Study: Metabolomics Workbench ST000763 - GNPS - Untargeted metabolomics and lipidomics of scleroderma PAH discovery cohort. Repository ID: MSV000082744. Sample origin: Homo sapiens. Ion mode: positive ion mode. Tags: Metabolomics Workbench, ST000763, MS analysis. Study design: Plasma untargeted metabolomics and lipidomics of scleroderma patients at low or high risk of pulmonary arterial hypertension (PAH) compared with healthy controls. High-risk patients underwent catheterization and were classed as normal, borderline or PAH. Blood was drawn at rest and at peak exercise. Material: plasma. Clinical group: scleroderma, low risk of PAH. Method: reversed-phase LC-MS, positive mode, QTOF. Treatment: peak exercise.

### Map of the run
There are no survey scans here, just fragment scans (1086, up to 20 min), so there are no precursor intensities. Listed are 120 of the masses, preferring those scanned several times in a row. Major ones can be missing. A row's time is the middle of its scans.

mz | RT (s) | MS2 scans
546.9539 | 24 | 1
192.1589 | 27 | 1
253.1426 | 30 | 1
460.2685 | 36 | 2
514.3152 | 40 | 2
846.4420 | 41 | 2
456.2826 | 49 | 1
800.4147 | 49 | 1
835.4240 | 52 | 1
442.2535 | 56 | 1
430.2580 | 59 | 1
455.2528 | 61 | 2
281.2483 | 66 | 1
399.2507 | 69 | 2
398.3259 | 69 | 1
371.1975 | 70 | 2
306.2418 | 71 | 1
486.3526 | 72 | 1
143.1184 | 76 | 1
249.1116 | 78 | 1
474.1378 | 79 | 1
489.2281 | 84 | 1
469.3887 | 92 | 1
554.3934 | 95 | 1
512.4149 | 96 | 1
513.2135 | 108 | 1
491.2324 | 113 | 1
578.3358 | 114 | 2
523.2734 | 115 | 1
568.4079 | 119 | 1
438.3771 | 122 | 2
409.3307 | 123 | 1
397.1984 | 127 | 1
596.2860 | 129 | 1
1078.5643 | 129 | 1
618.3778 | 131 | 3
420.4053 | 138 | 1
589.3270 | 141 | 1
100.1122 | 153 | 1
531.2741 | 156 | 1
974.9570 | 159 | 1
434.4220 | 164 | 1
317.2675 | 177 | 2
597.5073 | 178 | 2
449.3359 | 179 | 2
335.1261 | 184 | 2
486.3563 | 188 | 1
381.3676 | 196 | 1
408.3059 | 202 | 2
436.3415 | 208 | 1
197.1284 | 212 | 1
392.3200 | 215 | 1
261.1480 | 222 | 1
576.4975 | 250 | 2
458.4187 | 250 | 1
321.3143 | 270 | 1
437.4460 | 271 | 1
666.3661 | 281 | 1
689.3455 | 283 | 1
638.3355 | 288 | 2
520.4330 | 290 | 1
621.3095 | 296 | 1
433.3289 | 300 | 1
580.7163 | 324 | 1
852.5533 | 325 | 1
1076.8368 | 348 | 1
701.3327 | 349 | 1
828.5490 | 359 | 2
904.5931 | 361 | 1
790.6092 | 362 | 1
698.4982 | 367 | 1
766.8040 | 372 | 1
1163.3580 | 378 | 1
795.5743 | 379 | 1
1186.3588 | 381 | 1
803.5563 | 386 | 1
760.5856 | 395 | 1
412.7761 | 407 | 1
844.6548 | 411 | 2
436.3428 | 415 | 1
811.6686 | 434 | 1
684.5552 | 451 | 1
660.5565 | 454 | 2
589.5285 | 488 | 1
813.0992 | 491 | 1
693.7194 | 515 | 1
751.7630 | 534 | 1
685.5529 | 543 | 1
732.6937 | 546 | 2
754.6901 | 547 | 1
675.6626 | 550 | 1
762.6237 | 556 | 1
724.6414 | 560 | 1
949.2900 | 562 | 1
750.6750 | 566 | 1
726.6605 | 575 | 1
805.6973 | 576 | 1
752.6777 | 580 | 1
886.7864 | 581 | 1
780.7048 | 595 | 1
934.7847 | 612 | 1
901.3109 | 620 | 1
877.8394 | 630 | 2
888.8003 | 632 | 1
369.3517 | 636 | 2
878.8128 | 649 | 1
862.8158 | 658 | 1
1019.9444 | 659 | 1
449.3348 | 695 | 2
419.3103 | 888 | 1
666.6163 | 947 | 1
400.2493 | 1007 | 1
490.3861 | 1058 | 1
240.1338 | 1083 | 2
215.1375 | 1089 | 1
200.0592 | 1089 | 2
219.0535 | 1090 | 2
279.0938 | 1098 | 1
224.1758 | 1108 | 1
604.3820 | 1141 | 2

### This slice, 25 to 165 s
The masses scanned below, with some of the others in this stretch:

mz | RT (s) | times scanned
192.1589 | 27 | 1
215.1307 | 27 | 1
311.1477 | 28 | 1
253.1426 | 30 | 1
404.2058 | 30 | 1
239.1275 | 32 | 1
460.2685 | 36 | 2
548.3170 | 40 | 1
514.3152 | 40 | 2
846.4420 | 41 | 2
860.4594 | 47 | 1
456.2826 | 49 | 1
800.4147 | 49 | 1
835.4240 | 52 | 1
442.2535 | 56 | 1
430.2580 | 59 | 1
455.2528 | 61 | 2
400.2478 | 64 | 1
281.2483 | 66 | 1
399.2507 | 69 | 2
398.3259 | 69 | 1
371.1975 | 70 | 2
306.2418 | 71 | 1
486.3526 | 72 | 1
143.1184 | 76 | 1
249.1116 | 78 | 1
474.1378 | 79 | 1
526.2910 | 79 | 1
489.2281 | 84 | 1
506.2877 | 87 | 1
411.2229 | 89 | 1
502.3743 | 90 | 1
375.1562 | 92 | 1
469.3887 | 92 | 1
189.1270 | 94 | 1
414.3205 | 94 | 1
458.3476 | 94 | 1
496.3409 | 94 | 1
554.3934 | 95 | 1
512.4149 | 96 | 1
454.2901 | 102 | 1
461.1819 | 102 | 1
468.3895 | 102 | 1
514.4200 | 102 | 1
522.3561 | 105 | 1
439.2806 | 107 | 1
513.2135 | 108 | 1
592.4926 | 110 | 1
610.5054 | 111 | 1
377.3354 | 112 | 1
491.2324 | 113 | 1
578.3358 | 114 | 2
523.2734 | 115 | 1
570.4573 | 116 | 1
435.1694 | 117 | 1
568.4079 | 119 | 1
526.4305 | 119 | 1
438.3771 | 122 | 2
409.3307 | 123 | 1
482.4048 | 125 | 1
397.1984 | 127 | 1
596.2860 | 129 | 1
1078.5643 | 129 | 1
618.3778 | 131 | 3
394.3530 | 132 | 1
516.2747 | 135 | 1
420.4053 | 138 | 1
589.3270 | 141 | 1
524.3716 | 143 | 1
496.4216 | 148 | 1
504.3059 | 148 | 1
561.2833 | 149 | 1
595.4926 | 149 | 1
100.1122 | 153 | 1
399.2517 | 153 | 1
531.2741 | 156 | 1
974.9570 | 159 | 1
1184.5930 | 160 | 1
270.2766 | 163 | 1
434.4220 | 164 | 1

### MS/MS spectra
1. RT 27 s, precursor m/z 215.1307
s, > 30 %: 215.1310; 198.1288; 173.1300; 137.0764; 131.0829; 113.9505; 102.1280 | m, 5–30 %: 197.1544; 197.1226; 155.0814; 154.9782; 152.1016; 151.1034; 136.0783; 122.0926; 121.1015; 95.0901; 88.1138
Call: Low-mass fragments fit 121.1015 C9H13+, 102.1280 C6H16N+. No formula scored well. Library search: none.

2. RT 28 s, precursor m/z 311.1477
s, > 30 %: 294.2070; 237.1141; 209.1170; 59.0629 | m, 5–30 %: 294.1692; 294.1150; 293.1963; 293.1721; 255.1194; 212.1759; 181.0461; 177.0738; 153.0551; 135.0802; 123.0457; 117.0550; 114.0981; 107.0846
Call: C16H23O6+; most likely C16H22O6 as [M+H]+. No structure assigned.

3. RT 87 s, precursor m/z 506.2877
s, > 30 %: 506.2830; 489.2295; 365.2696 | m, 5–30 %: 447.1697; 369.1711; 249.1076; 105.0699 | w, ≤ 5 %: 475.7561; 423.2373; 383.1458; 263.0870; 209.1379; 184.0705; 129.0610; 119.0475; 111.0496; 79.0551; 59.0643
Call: Mass differences fit C2H8NO4P to 365.2696. Low-mass fragments fit 105.0699 C8H9+. No formula scored well. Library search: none.

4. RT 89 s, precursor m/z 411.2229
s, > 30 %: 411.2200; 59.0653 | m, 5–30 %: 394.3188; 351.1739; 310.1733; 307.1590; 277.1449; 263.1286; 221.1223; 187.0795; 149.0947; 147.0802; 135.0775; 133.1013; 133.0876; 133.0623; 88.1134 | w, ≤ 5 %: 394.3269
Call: Low-mass fragments fit 133.1013 C10H13+. No formula scored well. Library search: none.

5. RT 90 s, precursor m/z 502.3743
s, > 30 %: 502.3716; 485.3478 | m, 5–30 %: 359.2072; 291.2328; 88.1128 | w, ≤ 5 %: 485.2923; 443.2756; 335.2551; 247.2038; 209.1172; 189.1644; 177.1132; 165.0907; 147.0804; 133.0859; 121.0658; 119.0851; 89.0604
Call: The ion is C27H52NO7+. Confidence 0.90.
Peak assignments:
  119.0851 = C9H11+
  121.0658 = C8H9O+
  165.0907 = C10H13O2+
  209.1172 = C12H17O3+
  359.2072 = C18H31O7+ loss of C9H21N
  485.3478 = C27H49O7+ loss of NH3
  502.3716 = precursor

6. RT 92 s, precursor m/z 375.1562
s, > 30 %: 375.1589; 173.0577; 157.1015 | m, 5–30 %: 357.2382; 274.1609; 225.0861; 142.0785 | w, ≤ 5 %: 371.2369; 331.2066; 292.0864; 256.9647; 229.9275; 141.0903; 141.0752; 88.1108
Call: C22H24NaO4+; most likely C22H24O4 as [M+Na]+. No structure assigned. Confidence 0.76.
Peak assignments:
  142.0785 = C11H10+•
  157.1015 = C12H13+
  173.0577 = C9H10NaO2+
  375.1589 = precursor

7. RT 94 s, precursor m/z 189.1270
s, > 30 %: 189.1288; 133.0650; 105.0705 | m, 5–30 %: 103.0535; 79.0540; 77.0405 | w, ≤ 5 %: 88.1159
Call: The ion is C13H17O+. Confidence 0.99.
Peak assignments:
  79.0540 = C6H7+ loss of C7H10O
  103.0535 = C8H7+ loss of C5H10O
  105.0705 = C8H9+ loss of C5H8O
  133.0650 = C9H9O+ loss of C4H8
  189.1288 = precursor

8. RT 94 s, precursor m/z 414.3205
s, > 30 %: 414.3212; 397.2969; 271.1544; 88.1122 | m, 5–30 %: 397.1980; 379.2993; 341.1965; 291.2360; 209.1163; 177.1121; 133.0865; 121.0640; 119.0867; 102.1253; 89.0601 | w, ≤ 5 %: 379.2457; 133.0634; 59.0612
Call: The ion is C23H44NO5+. Confidence 0.99.
Peak assignments:
  121.0640 = C8H9O+
  209.1163 = C12H17O3+
  271.1544 = C14H23O5+ loss of C9H21N
  397.2969 = C23H41O5+ loss of NH3
  414.3212 = precursor

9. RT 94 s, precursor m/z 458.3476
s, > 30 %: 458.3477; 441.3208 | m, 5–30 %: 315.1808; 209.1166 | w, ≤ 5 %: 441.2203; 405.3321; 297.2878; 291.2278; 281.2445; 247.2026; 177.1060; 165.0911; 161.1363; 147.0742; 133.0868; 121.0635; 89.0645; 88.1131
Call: C25H48NO6+; most likely C25H44O6 as [M+NH4]+. No structure assigned. Confidence 0.97.
Peak assignments:
  165.0911 = C10H13O2+
  209.1166 = C12H17O3+
  315.1808 = C16H27O6+ loss of C9H21N
  441.3208 = C25H45O6+ loss of NH3
  458.3477 = precursor
Possible structures for C25H44O6 [M+NH4]+ (probability):
  50% CCCCCCC(C)(C)c1ccc(OCCOCCOCCOCCOCCO)cc1
  6% CCCCCCCCCc1ccc(OCCOCCOCCOCCOCCO)cc1
  4% CCC(C)CCC(CC)c1ccc(OCCOCCOCCOCCOCCO)cc1
  4% CCCCCC(C)(CC)c1ccc(OCCOCCOCCOCCOCCO)cc1
  36% not listed

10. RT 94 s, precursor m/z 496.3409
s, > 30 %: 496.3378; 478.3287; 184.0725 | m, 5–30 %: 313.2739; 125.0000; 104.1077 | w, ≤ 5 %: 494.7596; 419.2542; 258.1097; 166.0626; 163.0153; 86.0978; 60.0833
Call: Fragments are those of a lysophosphatidylcholine. Mass fits LPC 16:0, C24H50NO7P, as [M+H]+.
Peak assignments:
  104.1077 = C5H14NO+
  125.0000 = C2H6O4P+
  166.0626 = C5H13NO3P+
  184.0725 = C5H15NO4P+
  258.1097 = C8H21NO6P+
  313.2739 = C19H37O3+ loss of C5H14NO4P
  419.2542 = C21H40O6P+
  478.3287 = C24H49NO6P+ loss of H2O
  496.3378 = precursor

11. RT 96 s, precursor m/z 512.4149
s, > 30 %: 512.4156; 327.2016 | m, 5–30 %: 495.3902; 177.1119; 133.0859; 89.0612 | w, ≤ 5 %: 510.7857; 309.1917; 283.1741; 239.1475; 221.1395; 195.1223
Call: C26H58NO8+; most likely C26H54O8 as [M+NH4]+. No structure assigned. Confidence 0.97. Likely class: Organooxygen compounds.
Peak assignments:
  133.0859 = C6H13O3+
  177.1119 = C8H17O4+
  283.1741 = C12H27O7+
  327.2016 = C14H31O8+ loss of C12H27N
  495.3902 = C26H55O8+ loss of NH3
  512.4156 = precursor
Possible structures for C26H54O8 [M+NH4]+ (probability):
  18% Dodecylheptaglycol, CCCCCCCCCCCCOCCOCCOCCOCCOCCOCCOCCO
  7% CCCCCCCCCCC(C)OCCOCCOCCOCCOCCOCCOCCO (in silico)
  6% CCCCCCCC(CCCC)OCCOCCOCCOCCOCCOCCOCCO
  69% not listed

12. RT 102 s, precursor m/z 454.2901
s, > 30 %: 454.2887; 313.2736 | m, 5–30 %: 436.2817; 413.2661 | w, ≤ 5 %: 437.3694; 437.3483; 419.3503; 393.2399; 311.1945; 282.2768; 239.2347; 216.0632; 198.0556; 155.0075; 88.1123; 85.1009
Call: Lipid: LPE 16:0 (C21H44NO7P, [M+H]+).
Peak assignments:
  313.2736 = C19H37O3+ loss of C2H8NO4P
  393.2399 = C19H38O6P+ loss of C2H7NO
  413.2661 = C19H42O7P+ loss of C2H3N
  436.2817 = C21H43NO6P+ loss of H2O
  454.2887 = precursor

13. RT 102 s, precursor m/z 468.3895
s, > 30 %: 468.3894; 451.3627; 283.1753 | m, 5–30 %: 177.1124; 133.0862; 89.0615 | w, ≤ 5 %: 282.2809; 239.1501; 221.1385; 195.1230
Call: C24H54NO7+; most likely C24H50O7 as [M+NH4]+. No structure assigned. Confidence 0.98.
Peak assignments:
  283.1753 = C12H27O7+ loss of C12H27N
  451.3627 = C24H51O7+ loss of NH3
  468.3894 = precursor
Possible structures for C24H50O7 [M+NH4]+ (probability):
  45% Hexaethylene glycol monododecyl ether, CCCCCCCCCCCCOCCOCCOCCOCCOCCOCCO
  4% CCCCCCCCCCC(C)OCCOCCOCCOCCOCCOCCO (in silico)
  3% CCCCCCCC(CCCC)OCCOCCOCCOCCOCCOCCO
  48% not listed

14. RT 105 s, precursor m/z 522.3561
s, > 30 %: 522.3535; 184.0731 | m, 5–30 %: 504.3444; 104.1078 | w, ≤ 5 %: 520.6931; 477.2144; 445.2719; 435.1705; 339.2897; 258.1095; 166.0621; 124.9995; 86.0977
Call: [M+H]+ of LPC 18:1, C26H52NO7P (rule-based lipid annotation).
Peak assignments:
  104.1078 = C5H14NO+
  124.9995 = C2H6O4P+
  184.0731 = C5H15NO4P+
  339.2897 = C21H39O3+ loss of C5H14NO4P
  504.3444 = C26H51NO6P+ loss of H2O
  522.3535 = precursor

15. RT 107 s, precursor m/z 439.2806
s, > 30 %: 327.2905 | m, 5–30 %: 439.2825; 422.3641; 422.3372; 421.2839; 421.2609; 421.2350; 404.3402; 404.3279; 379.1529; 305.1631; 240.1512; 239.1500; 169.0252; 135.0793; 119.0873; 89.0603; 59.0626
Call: Low-mass fragments fit 89.0603 C4H9O2+. Candidate ion formulas, none certain: C21H44O7P+ 0.21. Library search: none.

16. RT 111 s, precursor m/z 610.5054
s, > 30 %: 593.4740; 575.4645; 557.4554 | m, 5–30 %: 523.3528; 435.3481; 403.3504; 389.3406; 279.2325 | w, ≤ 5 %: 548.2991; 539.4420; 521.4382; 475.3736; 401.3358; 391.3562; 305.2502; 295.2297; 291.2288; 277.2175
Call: C36H68NO6+; most likely C36H64O6 as [M+NH4]+. No structure assigned. Confidence 0.97.
Peak assignments:
  279.2325 = C18H31O2+
  389.3406 = C26H45O2+
  435.3481 = C27H47O4+ loss of C9H21NO2
  521.4382 = C36H57O2+
  557.4554 = C36H61O4+ loss of 2 H2O + NH3
  575.4645 = C36H63O5+ loss of H2O + NH3

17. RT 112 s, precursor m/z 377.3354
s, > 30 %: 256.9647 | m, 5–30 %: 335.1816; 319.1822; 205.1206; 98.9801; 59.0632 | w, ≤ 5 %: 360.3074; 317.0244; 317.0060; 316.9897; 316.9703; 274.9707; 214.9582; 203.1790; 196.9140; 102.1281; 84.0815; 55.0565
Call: Ion formula probably C20H45N2O4+. Another ion of the same compound would help confirm this.

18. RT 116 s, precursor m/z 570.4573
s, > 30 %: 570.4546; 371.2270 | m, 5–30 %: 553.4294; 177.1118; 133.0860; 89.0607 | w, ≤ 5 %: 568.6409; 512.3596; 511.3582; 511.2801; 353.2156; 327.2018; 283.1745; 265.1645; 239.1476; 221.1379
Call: C29H64NO9+; most likely C29H60O9 as [M+NH4]+. No structure assigned. Confidence 0.96. Likely class: Organooxygen compounds.
Peak assignments:
  89.0607 = C4H9O2+
  133.0860 = C6H13O3+
  177.1118 = C8H17O4+
  221.1379 = C10H21O5+
  283.1745 = C12H27O7+
  327.2018 = C14H31O8+
  371.2270 = C16H35O9+ loss of C13H29N
  553.4294 = C29H61O9+ loss of NH3
  570.4546 = precursor
Possible structures for C29H60O9 [M+NH4]+ (probability):
  23% CCCCCCCCCCCC(C)OCCOCCOCCOCCOCCOCCOCCOCCO
  6% CCCCCCCCCCCCCOCCOCCOCCOCCOCCOCCOCCOCCO
  3% CCCCCCC(CCCCCC)OCCOCCOCCOCCOCCOCCOCCOCCO (in silico)
  68% not listed

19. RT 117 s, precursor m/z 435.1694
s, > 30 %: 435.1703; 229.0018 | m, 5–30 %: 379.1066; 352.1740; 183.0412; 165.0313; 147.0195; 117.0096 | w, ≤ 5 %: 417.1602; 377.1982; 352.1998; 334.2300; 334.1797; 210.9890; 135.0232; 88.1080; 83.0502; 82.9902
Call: C19H33O7P2+; most likely C19H32O7P2 as [M+H]+. No structure assigned. Confidence 0.93.
Peak assignments:
  165.0313 = C5H10O4P+
  229.0018 = C5H11O6P2+
  379.1066 = C15H25O7P2+ loss of C4H8
  417.1602 = C19H31O6P2+ loss of H2O
  435.1703 = precursor
Possible structures for C19H32O7P2 [M+H]+ (probability):
  20% CC(C)(C)c1ccc(OP2OCC(CO)(COP(O)O)CO2)c(C(C)(C)C)c1 (in silico)
  80% not listed

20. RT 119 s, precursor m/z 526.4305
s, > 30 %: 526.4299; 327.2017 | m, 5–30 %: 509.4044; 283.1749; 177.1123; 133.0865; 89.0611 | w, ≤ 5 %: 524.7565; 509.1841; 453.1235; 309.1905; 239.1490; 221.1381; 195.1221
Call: C27H60NO8+; most likely C27H56O8 as [M+NH4]+. No structure assigned. Confidence 0.92.
Peak assignments:
  239.1490 = C10H23O6+
  283.1749 = C12H27O7+
  327.2017 = C14H31O8+ loss of C13H29N
  509.4044 = C27H57O8+ loss of NH3
  526.4299 = precursor

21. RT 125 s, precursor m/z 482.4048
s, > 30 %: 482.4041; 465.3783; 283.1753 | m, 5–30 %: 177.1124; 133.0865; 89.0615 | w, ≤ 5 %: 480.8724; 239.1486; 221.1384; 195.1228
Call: C25H56NO7+; most likely C25H52O7 as [M+NH4]+. No structure assigned. Confidence 0.94.
Peak assignments:
  239.1486 = C10H23O6+
  283.1753 = C12H27O7+ loss of C13H29N
  465.3783 = C25H53O7+ loss of NH3
  482.4041 = precursor
Possible structures for C25H52O7 [M+NH4]+ (probability):
  22% CCCCCCCCCCCCCOCCOCCOCCOCCOCCOCCO
  10% CCCCCCCCCCCC(C)OCCOCCOCCOCCOCCOCCO (in silico)
  68% not listed

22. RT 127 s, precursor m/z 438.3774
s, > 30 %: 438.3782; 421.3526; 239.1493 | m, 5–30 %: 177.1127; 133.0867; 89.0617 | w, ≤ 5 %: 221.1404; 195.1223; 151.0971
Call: C23H52NO6+; most likely C23H48O6 as [M+NH4]+. No structure assigned. Confidence 0.98.
Peak assignments:
  195.1223 = C8H19O5+
  239.1493 = C10H23O6+ loss of C13H29N
  421.3526 = C23H49O6+ loss of NH3
  438.3782 = precursor
Possible structures for C23H48O6 [M+NH4]+ (probability):
  20% 2-[2-[2-[2-(2-tridecoxyethoxy)ethoxy]ethoxy]ethoxy]ethanol, CCCCCCCCCCCCCOCCOCCOCCOCCOCCO
  8% CCCCCCCCCCCC(C)OCCOCCOCCOCCOCCO (in silico)
  3% CC(C)CC(C)CCCC(C)CCOCCOCCOCCOCCOCCO
  69% not listed

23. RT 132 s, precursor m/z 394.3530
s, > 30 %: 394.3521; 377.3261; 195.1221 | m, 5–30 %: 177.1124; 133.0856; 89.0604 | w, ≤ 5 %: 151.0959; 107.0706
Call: C21H48NO5+; most likely C21H44O5 as [M+NH4]+. No structure assigned. Confidence 0.95.
Peak assignments:
  151.0959 = C6H15O4+
  195.1221 = C8H19O5+ loss of C13H29N
  377.3261 = C21H45O5+ loss of NH3
  394.3521 = precursor
Possible structures for C21H44O5 [M+NH4]+ (probability):
  26% 2-[2-[2-(2-tridecoxyethoxy)ethoxy]ethoxy]ethanol, CCCCCCCCCCCCCOCCOCCOCCOCCO
  3% 2-[2-[2-[2-(11-methyldodecoxy)ethoxy]ethoxy]ethoxy]ethanol, CC(C)CCCCCCCCCCOCCOCCOCCOCCO
  71% not listed

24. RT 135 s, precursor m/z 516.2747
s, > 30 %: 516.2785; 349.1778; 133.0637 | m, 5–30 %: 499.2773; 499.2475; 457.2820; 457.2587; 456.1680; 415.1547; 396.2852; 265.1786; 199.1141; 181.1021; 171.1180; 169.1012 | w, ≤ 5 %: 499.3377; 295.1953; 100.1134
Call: Mass differences fit NH3 to 499.2475. Low-mass fragments fit 171.1180 C13H15+, 169.1012 C13H13+. Candidate ion formulas, none certain: C24H42N3O7S+ 0.15. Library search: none.

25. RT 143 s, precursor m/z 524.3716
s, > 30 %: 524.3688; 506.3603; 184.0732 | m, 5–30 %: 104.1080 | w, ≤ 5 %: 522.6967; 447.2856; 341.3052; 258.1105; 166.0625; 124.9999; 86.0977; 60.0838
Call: LPC 18:0, C26H54NO7P, [M+H]+; lysophosphatidylcholine by its class-specific fragments.
Peak assignments:
  104.1080 = C5H14NO+
  124.9999 = C2H6O4P+
  184.0732 = C5H15NO4P+
  258.1105 = C8H21NO6P+
  341.3052 = C21H41O3+ loss of C5H14NO4P
  447.2856 = C23H44O6P+
  506.3603 = C26H53NO6P+ loss of H2O
  524.3688 = precursor

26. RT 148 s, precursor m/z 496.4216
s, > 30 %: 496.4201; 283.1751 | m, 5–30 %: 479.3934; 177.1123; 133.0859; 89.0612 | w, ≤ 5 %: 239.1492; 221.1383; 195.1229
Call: C26H58NO7+; most likely C26H54O7 as [M+NH4]+. No structure assigned. Confidence 0.99.
Peak assignments:
  283.1751 = C12H27O7+
  479.3934 = C26H55O7+ loss of NH3
  496.4201 = precursor

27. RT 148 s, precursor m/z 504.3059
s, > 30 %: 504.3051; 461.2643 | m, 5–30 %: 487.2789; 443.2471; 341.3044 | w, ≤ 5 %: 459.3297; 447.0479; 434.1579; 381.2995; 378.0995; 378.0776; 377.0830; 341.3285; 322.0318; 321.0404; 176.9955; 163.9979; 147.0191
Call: Lipid LPE 18:0 (C23H48NO7P, [M+Na]+); chains and positions are not fixed. Confidence 0.92.
Peak assignments:
  341.3044 = C21H41O3+ loss of C2H7NNaO4P
  461.2643 = C21H43NaO7P+ loss of C2H5N
  487.2789 = C23H45NaO7P+ loss of NH3
  504.3051 = precursor

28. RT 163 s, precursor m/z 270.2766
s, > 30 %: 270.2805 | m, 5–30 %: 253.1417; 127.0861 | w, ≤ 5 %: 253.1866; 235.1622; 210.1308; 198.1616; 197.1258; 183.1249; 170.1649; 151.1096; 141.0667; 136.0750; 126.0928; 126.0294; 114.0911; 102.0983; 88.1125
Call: No formula scored well. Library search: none.

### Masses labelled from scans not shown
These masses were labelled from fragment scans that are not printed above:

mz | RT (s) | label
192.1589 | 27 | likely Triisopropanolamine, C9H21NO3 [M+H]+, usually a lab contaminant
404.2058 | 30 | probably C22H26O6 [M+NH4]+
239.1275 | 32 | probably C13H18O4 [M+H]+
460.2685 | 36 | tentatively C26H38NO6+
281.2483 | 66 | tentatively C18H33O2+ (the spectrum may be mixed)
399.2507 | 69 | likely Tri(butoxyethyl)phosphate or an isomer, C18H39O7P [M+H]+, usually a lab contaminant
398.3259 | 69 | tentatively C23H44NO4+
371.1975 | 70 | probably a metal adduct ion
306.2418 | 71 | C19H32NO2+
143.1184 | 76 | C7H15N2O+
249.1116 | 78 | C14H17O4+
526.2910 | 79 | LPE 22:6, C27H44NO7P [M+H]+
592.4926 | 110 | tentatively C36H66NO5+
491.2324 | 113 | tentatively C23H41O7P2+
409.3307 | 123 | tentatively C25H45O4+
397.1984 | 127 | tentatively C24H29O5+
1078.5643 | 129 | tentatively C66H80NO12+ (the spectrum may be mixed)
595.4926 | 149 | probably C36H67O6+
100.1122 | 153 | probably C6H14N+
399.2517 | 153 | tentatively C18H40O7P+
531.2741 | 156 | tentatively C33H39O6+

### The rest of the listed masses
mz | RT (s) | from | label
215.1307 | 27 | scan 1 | unassigned
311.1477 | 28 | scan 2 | probably C16H22O6 [M+H]+
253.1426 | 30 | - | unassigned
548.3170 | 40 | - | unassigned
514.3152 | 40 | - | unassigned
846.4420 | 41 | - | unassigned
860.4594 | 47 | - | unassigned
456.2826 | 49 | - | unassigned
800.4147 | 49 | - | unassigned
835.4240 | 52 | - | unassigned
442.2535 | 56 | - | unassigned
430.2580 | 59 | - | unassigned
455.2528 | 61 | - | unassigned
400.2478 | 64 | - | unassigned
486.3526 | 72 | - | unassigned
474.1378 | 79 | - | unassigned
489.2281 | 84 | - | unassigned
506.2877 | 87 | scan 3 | unassigned
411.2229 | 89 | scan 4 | unassigned
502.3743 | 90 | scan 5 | C27H52NO7+
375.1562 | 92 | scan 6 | probably C22H24O4 [M+Na]+
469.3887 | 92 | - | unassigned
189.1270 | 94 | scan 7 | C13H17O+
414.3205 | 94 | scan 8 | C23H44NO5+
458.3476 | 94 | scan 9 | probably C25H44O6 [M+NH4]+
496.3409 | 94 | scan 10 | LPC 16:0, C24H50NO7P [M+H]+
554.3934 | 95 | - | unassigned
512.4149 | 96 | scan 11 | probably C26H54O8 [M+NH4]+, in a PEG-type series, so probably a contaminant
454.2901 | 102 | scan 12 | LPE 16:0, C21H44NO7P [M+H]+
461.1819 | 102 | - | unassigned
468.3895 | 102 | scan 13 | probably C24H50O7 [M+NH4]+, in a PEG-type series, so probably a contaminant
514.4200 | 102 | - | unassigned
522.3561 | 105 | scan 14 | LPC 18:1, C26H52NO7P [M+H]+
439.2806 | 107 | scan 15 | unassigned
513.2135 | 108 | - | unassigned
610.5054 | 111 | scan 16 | probably C36H64O6 [M+NH4]+
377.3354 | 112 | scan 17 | tentatively C20H45N2O4+
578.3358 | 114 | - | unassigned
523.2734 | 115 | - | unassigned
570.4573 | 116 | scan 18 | probably C29H60O9 [M+NH4]+, in a PEG-type series, so probably a contaminant
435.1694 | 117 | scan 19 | probably C19H32O7P2 [M+H]+
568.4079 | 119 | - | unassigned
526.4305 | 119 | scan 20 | probably C27H56O8 [M+NH4]+, in a PEG-type series, so probably a contaminant
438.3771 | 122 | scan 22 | probably C23H48O6 [M+NH4]+, in a PEG-type series, so probably a contaminant
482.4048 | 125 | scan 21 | probably C25H52O7 [M+NH4]+, in a PEG-type series, so probably a contaminant
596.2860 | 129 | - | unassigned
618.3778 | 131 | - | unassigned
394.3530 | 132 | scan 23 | probably C21H44O5 [M+NH4]+, in a PEG-type series, so probably a contaminant
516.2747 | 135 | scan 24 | unassigned
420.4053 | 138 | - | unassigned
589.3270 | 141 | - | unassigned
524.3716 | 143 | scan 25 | LPC 18:0, C26H54NO7P [M+H]+
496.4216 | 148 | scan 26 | probably C26H54O7 [M+NH4]+, in a PEG-type series, so probably a contaminant
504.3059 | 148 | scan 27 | LPE 18:0, C23H48NO7P [M+Na]+
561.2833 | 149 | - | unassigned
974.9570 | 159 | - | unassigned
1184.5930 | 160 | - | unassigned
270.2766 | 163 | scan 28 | unassigned
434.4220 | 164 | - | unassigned